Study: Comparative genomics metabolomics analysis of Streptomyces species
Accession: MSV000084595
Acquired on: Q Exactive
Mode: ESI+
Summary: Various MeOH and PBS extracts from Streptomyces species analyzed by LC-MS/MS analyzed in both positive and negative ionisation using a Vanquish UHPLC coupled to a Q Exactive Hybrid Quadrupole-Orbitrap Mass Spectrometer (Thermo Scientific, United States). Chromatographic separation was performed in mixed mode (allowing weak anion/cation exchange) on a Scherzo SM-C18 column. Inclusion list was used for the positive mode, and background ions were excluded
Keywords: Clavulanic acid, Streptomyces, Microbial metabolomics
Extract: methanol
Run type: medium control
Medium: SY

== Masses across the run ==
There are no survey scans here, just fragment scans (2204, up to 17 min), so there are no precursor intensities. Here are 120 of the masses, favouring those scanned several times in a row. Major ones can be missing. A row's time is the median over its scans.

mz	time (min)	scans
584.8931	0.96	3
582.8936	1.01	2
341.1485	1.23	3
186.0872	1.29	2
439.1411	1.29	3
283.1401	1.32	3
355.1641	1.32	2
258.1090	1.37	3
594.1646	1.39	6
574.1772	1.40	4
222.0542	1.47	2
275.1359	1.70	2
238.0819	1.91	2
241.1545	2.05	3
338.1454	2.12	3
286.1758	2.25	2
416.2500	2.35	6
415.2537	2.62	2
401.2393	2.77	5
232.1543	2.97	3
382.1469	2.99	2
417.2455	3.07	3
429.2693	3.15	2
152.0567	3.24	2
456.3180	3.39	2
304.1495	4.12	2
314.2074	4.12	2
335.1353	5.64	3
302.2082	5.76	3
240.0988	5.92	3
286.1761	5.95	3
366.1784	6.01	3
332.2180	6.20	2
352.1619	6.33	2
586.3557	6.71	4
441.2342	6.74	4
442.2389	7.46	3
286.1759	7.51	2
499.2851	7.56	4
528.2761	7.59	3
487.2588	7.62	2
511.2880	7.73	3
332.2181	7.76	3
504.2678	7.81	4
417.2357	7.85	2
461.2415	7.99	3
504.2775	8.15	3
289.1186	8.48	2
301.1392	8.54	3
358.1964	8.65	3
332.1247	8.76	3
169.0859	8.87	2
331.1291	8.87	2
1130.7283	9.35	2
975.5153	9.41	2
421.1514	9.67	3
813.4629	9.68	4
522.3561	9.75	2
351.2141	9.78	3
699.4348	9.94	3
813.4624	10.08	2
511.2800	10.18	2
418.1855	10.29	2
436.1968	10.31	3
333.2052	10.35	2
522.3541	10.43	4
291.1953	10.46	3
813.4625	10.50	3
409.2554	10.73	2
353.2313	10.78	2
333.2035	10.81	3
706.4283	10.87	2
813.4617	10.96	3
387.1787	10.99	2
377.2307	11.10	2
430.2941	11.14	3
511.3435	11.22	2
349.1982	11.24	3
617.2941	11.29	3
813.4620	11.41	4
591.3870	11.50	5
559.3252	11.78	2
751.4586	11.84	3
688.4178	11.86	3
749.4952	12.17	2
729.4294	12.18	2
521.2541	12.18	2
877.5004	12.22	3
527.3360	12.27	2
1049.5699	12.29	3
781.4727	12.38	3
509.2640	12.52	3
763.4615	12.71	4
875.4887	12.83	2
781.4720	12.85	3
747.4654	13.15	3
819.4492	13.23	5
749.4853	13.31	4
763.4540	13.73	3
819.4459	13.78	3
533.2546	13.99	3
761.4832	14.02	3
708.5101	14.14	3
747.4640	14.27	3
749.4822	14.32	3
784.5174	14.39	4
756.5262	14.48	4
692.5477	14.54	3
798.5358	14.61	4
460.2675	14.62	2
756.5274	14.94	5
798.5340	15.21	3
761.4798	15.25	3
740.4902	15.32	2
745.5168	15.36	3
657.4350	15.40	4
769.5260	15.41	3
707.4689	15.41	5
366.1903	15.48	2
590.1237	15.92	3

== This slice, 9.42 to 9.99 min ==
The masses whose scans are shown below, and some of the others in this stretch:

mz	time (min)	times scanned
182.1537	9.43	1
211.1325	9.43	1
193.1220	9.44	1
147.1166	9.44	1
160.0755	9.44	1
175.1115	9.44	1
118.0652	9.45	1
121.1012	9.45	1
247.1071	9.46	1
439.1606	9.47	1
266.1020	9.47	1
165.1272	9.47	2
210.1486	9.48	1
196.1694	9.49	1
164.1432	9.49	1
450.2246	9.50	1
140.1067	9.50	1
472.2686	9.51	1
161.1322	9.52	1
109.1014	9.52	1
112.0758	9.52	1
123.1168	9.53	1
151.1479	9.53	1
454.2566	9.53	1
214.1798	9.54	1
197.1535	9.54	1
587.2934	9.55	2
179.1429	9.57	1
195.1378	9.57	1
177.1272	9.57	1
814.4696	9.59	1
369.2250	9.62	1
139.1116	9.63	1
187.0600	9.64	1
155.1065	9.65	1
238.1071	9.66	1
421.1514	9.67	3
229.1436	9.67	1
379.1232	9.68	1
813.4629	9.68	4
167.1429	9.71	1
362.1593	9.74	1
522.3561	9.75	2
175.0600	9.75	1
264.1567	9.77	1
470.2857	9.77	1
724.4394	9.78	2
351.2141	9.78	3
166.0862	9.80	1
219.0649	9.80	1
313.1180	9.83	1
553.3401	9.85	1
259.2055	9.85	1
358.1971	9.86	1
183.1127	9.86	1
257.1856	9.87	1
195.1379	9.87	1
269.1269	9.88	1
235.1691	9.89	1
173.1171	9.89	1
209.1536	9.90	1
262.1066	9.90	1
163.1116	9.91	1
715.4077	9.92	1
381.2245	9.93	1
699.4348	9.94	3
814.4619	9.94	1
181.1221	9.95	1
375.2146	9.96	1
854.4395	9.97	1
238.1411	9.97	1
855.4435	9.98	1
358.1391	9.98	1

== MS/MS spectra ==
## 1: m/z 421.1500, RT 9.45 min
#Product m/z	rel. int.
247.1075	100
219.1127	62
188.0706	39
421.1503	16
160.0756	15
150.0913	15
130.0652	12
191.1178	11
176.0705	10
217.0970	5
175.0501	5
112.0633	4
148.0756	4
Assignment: The ion is C22H21N4O5+. Likely class: Carboxylic acids and derivatives.
Assigned peaks: 130.0652 C9H8N+; 148.0756 C9H10NO+; 150.0913 C9H12NO+; 160.0756 C10H10NO+; 175.0501 C9H7N2O2+; 176.0705 C10H10NO2+; 188.0706 C11H10NO2+; 191.1178 C11H15N2O+; 217.0970 C12H13N2O2+; 219.1127 C12H15N2O2+; 247.1075 C13H15N2O3+; 421.1503 precursor

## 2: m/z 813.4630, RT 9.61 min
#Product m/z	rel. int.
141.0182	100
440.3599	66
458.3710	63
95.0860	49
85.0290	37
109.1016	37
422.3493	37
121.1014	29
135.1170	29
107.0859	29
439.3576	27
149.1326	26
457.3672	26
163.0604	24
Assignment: By mass alone: 163.0604 C6H11O5+, 149.1326 C11H17+, 135.1170 C10H15+, 121.1014 C9H13+, 109.1016 C8H13+, 107.0859 C8H11+, 95.0860 C7H11+, 85.0290 C4H5O2+.

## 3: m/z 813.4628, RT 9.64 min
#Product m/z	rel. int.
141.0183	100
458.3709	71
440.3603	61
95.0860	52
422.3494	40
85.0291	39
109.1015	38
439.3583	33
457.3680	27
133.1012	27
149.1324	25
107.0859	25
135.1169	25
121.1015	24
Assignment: By mass alone: 149.1324 C11H17+, 135.1169 C10H15+, 133.1012 C10H13+, 121.1015 C9H13+, 109.1015 C8H13+, 107.0859 C8H11+, 95.0860 C7H11+, 85.0291 C4H5O2+.

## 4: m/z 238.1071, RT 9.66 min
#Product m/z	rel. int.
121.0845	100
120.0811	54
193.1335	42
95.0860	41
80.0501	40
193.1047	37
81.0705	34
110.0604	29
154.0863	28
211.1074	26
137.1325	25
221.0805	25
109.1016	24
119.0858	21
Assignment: Best ion formula, uncertain: C12H16NO4+.
Assigned peaks: 80.0501 C5H6N+; 81.0705 C6H9+; 95.0860 C7H11+; 109.1016 C8H13+; 110.0604 C6H8NO+; 119.0858 C9H11+; 120.0811 C8H10N+; 154.0863 C8H12NO2+ (C4H4O2 lost); 221.0805 C12H13O4+ (NH3 lost)

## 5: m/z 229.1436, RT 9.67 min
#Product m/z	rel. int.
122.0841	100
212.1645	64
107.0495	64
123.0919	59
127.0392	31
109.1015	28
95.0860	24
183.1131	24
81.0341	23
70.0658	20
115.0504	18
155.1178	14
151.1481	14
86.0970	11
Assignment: By mass alone: 155.1178 C8H15N2O+, 151.1481 C11H19+, 127.0392 C6H7O3+, 123.0919 C7H11N2+, 109.1015 C8H13+, 95.0860 C7H11+, 86.0970 C5H12N+, 81.0341 C5H5O+, 70.0658 C4H8N+.

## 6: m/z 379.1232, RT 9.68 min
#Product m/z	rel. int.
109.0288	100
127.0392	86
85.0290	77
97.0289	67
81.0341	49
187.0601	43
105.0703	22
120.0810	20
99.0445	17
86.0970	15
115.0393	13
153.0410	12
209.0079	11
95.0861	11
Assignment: By mass alone: 127.0392 C6H7O3+, 120.0810 C8H10N+, 115.0393 C5H7O3+, 109.0288 C6H5O2+, 105.0703 C8H9+, 99.0445 C5H7O2+, 97.0289 C5H5O2+, 95.0861 C7H11+, 86.0970 C5H12N+, 85.0290 C4H5O2+, 81.0341 C5H5O+.

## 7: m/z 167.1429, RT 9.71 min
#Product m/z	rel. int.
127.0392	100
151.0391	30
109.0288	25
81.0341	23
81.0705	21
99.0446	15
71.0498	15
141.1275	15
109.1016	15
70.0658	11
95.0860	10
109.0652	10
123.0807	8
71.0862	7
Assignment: By mass alone: 141.1275 C9H17O+, 123.0807 C8H11O+, 109.1016 C8H13+, 109.0652 C7H9O+, 95.0860 C7H11+, 81.0705 C6H9+, 81.0341 C5H5O+, 71.0862 C5H11+, 71.0498 C4H7O+.

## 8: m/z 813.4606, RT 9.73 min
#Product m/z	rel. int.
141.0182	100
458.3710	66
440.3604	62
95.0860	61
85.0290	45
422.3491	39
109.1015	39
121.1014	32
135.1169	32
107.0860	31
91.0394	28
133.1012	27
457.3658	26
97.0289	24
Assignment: By mass alone: 135.1169 C10H15+, 133.1012 C10H13+, 121.1014 C9H13+, 109.1015 C8H13+, 107.0860 C8H11+, 97.0289 C5H5O2+, 95.0860 C7H11+, 91.0394 C3H7O3+, 85.0290 C4H5O2+.

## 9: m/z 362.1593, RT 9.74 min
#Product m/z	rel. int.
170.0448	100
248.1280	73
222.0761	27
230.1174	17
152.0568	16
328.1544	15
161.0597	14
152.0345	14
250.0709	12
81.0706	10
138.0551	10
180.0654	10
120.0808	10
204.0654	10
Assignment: The ion is C19H24NO6+.
Assigned peaks: 81.0706 C6H9+; 120.0808 C8H10N+; 138.0551 C7H8NO2+; 152.0345 C7H6NO3+; 161.0597 C10H9O2+; 170.0448 C7H8NO4+; 180.0654 C9H10NO3+; 204.0654 C11H10NO3+; 222.0761 C11H12NO4+; 230.1174 C14H16NO2+; 248.1280 C14H18NO3+; 250.0709 C12H12NO5+

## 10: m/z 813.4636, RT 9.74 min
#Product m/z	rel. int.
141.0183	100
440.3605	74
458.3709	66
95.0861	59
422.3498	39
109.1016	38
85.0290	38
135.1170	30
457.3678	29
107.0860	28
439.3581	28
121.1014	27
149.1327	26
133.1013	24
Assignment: By mass alone: 149.1327 C11H17+, 135.1170 C10H15+, 133.1013 C10H13+, 121.1014 C9H13+, 109.1016 C8H13+, 107.0860 C8H11+, 95.0861 C7H11+, 85.0290 C4H5O2+.

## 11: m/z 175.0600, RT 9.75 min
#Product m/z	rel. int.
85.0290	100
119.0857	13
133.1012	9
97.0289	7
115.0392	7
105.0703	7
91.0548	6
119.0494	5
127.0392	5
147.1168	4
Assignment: The ion is C7H11O5+.
Assigned peaks: 85.0290 C4H5O2+ (C3H6O3 lost); 97.0289 C5H5O2+ (C2H6O3 lost); 115.0392 C5H7O3+ (C2H4O2 lost); 127.0392 C6H7O3+ (CH4O2 lost)
Ranked candidates for C7H12O6 [M+H-H2O]+: CC(=O)OC1C(CO)OC(O)C1O: 0.24; CC(=O)OC1C(O)OC(CO)C1O: 0.20; CC(=O)OC1OC(CO)C(O)C1O: 0.06; none of these: 0.50

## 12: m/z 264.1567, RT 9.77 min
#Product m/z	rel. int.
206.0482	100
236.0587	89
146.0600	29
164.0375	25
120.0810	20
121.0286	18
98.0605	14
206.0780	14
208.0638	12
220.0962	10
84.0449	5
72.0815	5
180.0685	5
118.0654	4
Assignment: By mass alone: 98.0605 C5H8NO+, 84.0449 C4H6NO+.

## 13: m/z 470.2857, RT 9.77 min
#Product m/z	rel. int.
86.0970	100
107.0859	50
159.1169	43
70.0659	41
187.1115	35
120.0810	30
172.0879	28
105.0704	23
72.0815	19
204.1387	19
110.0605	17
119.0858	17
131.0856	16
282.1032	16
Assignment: By mass alone: 159.1169 C12H15+, 131.0856 C10H11+, 120.0810 C8H10N+, 119.0858 C9H11+, 110.0605 C6H8NO+, 107.0859 C8H11+, 105.0704 C8H9+, 86.0970 C5H12N+, 72.0815 C4H10N+, 70.0659 C4H8N+. Ranked ion formulas (unconfirmed): C23H40N3O7+, score 0.42.

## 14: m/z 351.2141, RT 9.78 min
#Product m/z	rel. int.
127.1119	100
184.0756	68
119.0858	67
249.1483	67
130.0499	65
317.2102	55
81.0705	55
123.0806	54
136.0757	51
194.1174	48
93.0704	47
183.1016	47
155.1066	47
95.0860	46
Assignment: By mass alone: 136.0757 C8H10NO+, 130.0499 C5H8NO3+, 127.1119 C8H15O+, 123.0806 C8H11O+, 119.0858 C9H11+, 95.0860 C7H11+, 93.0704 C7H9+, 81.0705 C6H9+.

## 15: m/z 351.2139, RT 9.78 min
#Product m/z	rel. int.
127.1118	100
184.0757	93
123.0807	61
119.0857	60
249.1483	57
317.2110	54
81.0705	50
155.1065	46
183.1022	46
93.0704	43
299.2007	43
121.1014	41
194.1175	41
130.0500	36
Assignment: By mass alone: 130.0500 C5H8NO3+, 127.1118 C8H15O+, 123.0807 C8H11O+, 121.1014 C9H13+, 119.0857 C9H11+, 93.0704 C7H9+, 81.0705 C6H9+.

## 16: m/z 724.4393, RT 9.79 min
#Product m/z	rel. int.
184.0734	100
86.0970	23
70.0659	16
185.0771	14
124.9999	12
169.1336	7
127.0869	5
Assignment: By mass alone: 169.1336 C9H17N2O+, 86.0970 C5H12N+, 70.0659 C4H8N+.

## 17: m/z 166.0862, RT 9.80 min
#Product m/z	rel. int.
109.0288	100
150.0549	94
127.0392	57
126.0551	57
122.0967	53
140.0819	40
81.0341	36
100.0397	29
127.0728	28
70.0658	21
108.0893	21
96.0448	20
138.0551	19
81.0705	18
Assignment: Best ion formula, uncertain: C9H12NO2+.
Assigned peaks: 70.0658 C4H8N+ (C5H4O2 lost); 81.0341 C5H5O+ (C4H7NO lost); 81.0705 C6H9+ (C3H3NO2 lost); 96.0448 C5H6NO+ (C4H6O lost); 100.0397 C4H6NO2+ (C5H6 lost); 109.0288 C6H5O2+ (C3H7N lost); 122.0967 C8H12N+ (CO2 lost); 126.0551 C6H8NO2+ (C3H4 lost); 138.0551 C7H8NO2+ (C2H4 lost); 150.0549 C8H8NO2+ (CH4 lost)

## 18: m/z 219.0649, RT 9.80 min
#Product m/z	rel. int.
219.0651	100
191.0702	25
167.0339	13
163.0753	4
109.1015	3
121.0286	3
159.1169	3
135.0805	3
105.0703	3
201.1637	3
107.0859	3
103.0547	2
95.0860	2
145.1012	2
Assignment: The ion is C12H11O4+.
Assigned peaks: 103.0547 C8H7+; 105.0703 C8H9+; 121.0286 C7H5O2+ (C5H6O2 lost); 135.0805 C9H11O+ (C3O3 lost); 163.0753 C10H11O2+ (C2O2 lost); 167.0339 C8H7O4+ (C4H4 lost); 191.0702 C11H11O3+ (CO lost); 219.0651 precursor

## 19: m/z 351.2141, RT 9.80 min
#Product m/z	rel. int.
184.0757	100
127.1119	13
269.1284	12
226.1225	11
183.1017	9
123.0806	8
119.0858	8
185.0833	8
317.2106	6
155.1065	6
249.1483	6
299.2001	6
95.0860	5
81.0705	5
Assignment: By mass alone: 127.1119 C8H15O+, 123.0806 C8H11O+, 119.0858 C9H11+, 95.0860 C7H11+, 81.0705 C6H9+.

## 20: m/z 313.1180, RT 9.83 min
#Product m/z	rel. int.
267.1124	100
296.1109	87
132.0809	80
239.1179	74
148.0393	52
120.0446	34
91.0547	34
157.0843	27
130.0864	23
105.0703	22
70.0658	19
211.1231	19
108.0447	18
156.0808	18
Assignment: Ion C17H17N2O4+, likely [M+H]+ of C17H16N2O4; structure open.
Assigned peaks: 70.0658 C4H8N+; 91.0547 C7H7+; 105.0703 C8H9+; 108.0447 C6H6NO+; 120.0446 C7H6NO+; 132.0809 C9H10N+; 148.0393 C8H6NO2+; 156.0808 C11H10N+; 211.1231 C14H15N2+; 239.1179 C15H15N2O+ (C2H2O3 lost); 267.1124 C16H15N2O2+ (CH2O2 lost)

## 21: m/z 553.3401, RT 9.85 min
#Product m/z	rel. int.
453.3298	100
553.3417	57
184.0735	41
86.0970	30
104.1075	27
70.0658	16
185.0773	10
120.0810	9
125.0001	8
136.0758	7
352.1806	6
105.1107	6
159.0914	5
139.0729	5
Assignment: By mass alone: 159.0914 C10H11N2+, 136.0758 C8H10NO+, 120.0810 C8H10N+, 104.1075 C5H14NO+, 86.0970 C5H12N+, 70.0658 C4H8N+.

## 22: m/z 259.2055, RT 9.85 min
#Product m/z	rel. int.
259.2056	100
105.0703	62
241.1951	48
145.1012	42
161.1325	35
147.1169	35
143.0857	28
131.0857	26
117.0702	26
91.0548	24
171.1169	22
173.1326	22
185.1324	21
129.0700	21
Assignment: The ion is best explained as C18H27O+.
Assigned peaks: 91.0548 C7H7+; 105.0703 C8H9+; 117.0702 C9H9+; 129.0700 C10H9+; 131.0857 C10H11+; 143.0857 C11H11+; 145.1012 C11H13+; 147.1169 C11H15+; 161.1325 C12H17+ (C6H10O lost); 171.1169 C13H15+ (C5H12O lost); 173.1326 C13H17+ (C5H10O lost); 185.1324 C14H17+ (C4H10O lost); 241.1951 C18H25+ (H2O lost); 259.2056 precursor

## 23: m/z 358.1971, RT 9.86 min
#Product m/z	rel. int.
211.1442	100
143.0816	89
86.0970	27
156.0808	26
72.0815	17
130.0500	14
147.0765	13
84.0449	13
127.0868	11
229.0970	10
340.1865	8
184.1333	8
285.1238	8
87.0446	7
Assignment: Ion C16H28N3O6+, likely [M+H]+ of C16H27N3O6; structure open.
Assigned peaks: 72.0815 C4H10N+; 84.0449 C4H6NO+; 86.0970 C5H12N+; 87.0446 C4H7O2+; 127.0868 C6H11N2O+; 130.0500 C5H8NO3+; 143.0816 C6H11N2O2+; 147.0765 C5H11N2O3+; 156.0808 C11H10N+; 184.1333 C10H18NO2+; 211.1442 C11H19N2O2+; 229.0970 C13H13N2O2+; 340.1865 C16H26N3O5+ (H2O lost)

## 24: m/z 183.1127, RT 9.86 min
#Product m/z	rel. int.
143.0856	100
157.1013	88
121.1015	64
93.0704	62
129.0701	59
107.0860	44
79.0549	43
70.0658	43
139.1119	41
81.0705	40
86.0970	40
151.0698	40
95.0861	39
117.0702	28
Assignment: Best ion formula, uncertain: C9H15N2O2+.
Assigned peaks: 70.0658 C4H8N+; 79.0549 C6H7+; 81.0705 C6H9+; 86.0970 C5H12N+ (C4H3NO2 lost); 93.0704 C7H9+ (C2H6N2O2 lost); 95.0861 C7H11+ (C2H4N2O2 lost); 107.0860 C8H11+ (CH4N2O2 lost)

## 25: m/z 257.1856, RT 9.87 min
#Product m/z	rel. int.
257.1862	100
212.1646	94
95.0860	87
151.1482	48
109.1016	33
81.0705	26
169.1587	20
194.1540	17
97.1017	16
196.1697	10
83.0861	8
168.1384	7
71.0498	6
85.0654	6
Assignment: Ion C13H25N2O3+, likely [M+H]+ of C13H24N2O3; structure open. Likely class: Carboxylic acids and derivatives.
Assigned peaks: 71.0498 C4H7O+; 81.0705 C6H9+; 83.0861 C6H11+; 85.0654 C5H9O+; 95.0860 C7H11+; 97.1017 C7H13+; 109.1016 C8H13+; 151.1482 C11H19+; 168.1384 C10H18NO+ (C3H7NO2 lost); 169.1587 C11H21O+ (C2H4N2O2 lost); 194.1540 C12H20NO+ (CH5NO2 lost); 196.1697 C12H22NO+ (CH3NO2 lost); 212.1646 C12H22NO2+ (CH3NO lost); 257.1862 precursor

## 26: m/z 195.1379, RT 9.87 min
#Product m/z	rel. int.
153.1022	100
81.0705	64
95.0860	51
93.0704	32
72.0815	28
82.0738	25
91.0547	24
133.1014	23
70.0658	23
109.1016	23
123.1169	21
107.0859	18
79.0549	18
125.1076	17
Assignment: By mass alone: 153.1022 C8H13N2O+, 133.1014 C10H13+, 125.1076 C7H13N2+, 123.1169 C9H15+, 109.1016 C8H13+, 107.0859 C8H11+, 95.0860 C7H11+, 93.0704 C7H9+, 91.0547 C7H7+, 81.0705 C6H9+, 79.0549 C6H7+, 72.0815 C4H10N+.

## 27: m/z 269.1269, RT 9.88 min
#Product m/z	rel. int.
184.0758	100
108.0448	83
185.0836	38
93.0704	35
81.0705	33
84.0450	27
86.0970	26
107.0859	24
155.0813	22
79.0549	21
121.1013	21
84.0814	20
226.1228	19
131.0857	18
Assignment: Neutral losses: HNCO to 226.1228. By mass alone: 131.0857 C10H11+, 121.1013 C9H13+, 108.0448 C6H6NO+, 107.0859 C8H11+, 93.0704 C7H9+, 86.0970 C5H12N+, 84.0814 C5H10N+, 84.0450 C4H6NO+, 81.0705 C6H9+, 79.0549 C6H7+.

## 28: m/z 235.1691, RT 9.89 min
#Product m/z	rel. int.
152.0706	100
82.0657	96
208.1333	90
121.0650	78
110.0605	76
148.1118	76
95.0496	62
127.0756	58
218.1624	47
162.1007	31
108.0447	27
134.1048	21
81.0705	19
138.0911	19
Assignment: Ion C15H23O2+, likely [M+H]+ of C15H22O2; structure open. Much of the strong signal is not assigned to this ion.

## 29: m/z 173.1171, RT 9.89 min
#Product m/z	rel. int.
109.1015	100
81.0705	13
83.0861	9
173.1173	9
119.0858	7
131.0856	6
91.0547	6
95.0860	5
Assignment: Ion C9H17O3+, likely [M+H]+ of C9H16O3; structure open.
Assigned peaks: 81.0705 C6H9+ (C3H8O3 lost); 83.0861 C6H11+ (C3H6O3 lost); 91.0547 C7H7+; 95.0860 C7H11+ (C2H6O3 lost); 109.1015 C8H13+ (CH2O2 + H2O lost); 119.0858 C9H11+ (3 H2O lost); 173.1173 precursor
Ranked candidates for C9H16O3 [M+H]+: FA 9:1+1O, O=CCCCCCCCC(=O)O: 0.07; 8-oxo-nonanoic acid, CC(=O)CCCCCCC(=O)O: 0.03; none of these: 0.90

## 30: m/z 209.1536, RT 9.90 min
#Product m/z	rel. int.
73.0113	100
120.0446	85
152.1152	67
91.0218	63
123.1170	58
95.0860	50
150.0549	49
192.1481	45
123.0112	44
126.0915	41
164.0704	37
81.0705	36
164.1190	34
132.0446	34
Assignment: By mass alone: 123.1170 C9H15+, 95.0860 C7H11+, 81.0705 C6H9+.

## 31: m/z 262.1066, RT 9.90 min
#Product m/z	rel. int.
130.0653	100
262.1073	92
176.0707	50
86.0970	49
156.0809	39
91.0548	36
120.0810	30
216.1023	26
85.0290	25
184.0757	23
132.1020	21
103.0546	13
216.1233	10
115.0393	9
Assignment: Ion C14H16NO4+, likely [M+H]+ of C14H15NO4; structure open.
Assigned peaks: 85.0290 C4H5O2+; 91.0548 C7H7+; 103.0546 C8H7+; 115.0393 C5H7O3+; 120.0810 C8H10N+; 130.0653 C9H8N+; 156.0809 C11H10N+; 176.0707 C10H10NO2+ (C4H6O2 lost); 184.0757 C12H10NO+ (C2H6O3 lost); 216.1023 C13H14NO2+ (CH2O2 lost); 262.1073 precursor

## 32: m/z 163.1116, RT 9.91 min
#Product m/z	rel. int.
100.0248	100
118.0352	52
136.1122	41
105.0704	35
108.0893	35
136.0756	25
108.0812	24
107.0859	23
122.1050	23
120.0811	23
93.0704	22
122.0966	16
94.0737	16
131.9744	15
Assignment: By mass alone: 122.0966 C8H12N+, 120.0811 C8H10N+, 108.0812 C7H10N+, 107.0859 C8H11+, 105.0704 C8H9+, 93.0704 C7H9+.

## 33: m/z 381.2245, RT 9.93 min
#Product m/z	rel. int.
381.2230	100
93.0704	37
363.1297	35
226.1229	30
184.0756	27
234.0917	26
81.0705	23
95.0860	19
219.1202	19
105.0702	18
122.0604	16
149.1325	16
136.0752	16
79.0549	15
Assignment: By mass alone: 149.1325 C11H17+, 122.0604 C7H8NO+, 105.0702 C8H9+, 95.0860 C7H11+, 93.0704 C7H9+, 81.0705 C6H9+, 79.0549 C6H7+.

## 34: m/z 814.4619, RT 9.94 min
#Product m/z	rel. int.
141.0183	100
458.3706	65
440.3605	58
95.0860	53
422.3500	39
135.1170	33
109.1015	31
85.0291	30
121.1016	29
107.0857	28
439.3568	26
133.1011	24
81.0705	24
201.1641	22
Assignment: By mass alone: 135.1170 C10H15+, 133.1011 C10H13+, 121.1016 C9H13+, 109.1015 C8H13+, 107.0857 C8H11+, 95.0860 C7H11+, 85.0291 C4H5O2+, 81.0705 C6H9+.

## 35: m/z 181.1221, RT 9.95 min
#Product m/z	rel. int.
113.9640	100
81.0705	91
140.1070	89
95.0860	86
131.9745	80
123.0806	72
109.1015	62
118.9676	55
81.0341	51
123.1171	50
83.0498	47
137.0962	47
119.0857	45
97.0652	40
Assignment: By mass alone: 140.1070 C8H14NO+, 137.0962 C9H13O+, 123.1171 C9H15+, 123.0806 C8H11O+, 119.0857 C9H11+, 109.1015 C8H13+, 97.0652 C6H9O+, 95.0860 C7H11+, 83.0498 C5H7O+, 81.0705 C6H9+, 81.0341 C5H5O+.

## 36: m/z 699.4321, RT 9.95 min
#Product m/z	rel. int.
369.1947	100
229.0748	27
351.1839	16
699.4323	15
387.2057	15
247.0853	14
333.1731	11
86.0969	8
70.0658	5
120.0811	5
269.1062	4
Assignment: By mass alone: 86.0969 C5H12N+, 70.0658 C4H8N+.

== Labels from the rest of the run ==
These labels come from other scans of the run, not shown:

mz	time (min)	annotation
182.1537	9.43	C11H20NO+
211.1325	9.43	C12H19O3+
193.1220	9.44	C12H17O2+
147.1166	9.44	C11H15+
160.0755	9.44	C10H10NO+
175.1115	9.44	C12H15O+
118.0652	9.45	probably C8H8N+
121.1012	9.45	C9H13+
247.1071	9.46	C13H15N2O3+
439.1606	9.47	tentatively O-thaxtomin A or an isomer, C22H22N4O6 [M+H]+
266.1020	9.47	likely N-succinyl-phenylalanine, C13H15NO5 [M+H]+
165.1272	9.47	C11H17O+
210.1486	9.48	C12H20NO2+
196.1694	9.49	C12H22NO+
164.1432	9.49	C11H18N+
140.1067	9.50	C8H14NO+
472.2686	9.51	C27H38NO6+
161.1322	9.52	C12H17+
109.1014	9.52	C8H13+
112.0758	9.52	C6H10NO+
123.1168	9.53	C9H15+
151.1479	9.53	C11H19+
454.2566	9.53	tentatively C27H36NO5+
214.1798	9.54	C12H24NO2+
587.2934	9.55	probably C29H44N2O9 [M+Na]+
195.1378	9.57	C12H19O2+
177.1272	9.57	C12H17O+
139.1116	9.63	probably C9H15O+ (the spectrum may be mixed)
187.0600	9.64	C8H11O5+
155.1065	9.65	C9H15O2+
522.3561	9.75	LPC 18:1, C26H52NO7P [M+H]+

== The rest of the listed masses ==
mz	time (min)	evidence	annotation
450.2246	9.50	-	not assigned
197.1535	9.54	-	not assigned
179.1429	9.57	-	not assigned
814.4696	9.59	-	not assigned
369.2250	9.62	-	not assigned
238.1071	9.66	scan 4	tentatively C12H16NO4+
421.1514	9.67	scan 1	C22H21N4O5+
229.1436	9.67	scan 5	not assigned
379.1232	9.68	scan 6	not assigned
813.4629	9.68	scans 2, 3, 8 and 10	not assigned
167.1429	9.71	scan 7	not assigned
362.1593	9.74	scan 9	C19H24NO6+
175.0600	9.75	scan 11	C7H11O5+
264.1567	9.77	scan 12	not assigned
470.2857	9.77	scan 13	not assigned
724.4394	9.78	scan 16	not assigned
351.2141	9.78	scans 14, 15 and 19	not assigned
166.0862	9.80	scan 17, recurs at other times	tentatively C9H12NO2+ (perhaps background, or a peak's tail)
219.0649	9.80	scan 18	C12H11O4+
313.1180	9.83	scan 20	probably C17H16N2O4 [M+H]+
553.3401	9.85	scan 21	not assigned
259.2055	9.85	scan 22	C18H27O+
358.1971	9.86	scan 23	probably C16H27N3O6 [M+H]+
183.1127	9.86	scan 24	tentatively C9H15N2O2+
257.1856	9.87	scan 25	probably C13H24N2O3 [M+H]+
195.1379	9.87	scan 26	not assigned
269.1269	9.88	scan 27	not assigned
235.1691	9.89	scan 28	probably C15H22O2 [M+H]+ (the spectrum may be mixed)
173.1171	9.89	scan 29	probably C9H16O3 [M+H]+
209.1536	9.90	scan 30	not assigned
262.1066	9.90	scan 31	probably C14H15NO4 [M+H]+
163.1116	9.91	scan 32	not assigned
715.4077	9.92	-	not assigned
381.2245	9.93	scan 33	not assigned
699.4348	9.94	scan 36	not assigned
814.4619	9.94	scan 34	not assigned
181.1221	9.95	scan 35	not assigned
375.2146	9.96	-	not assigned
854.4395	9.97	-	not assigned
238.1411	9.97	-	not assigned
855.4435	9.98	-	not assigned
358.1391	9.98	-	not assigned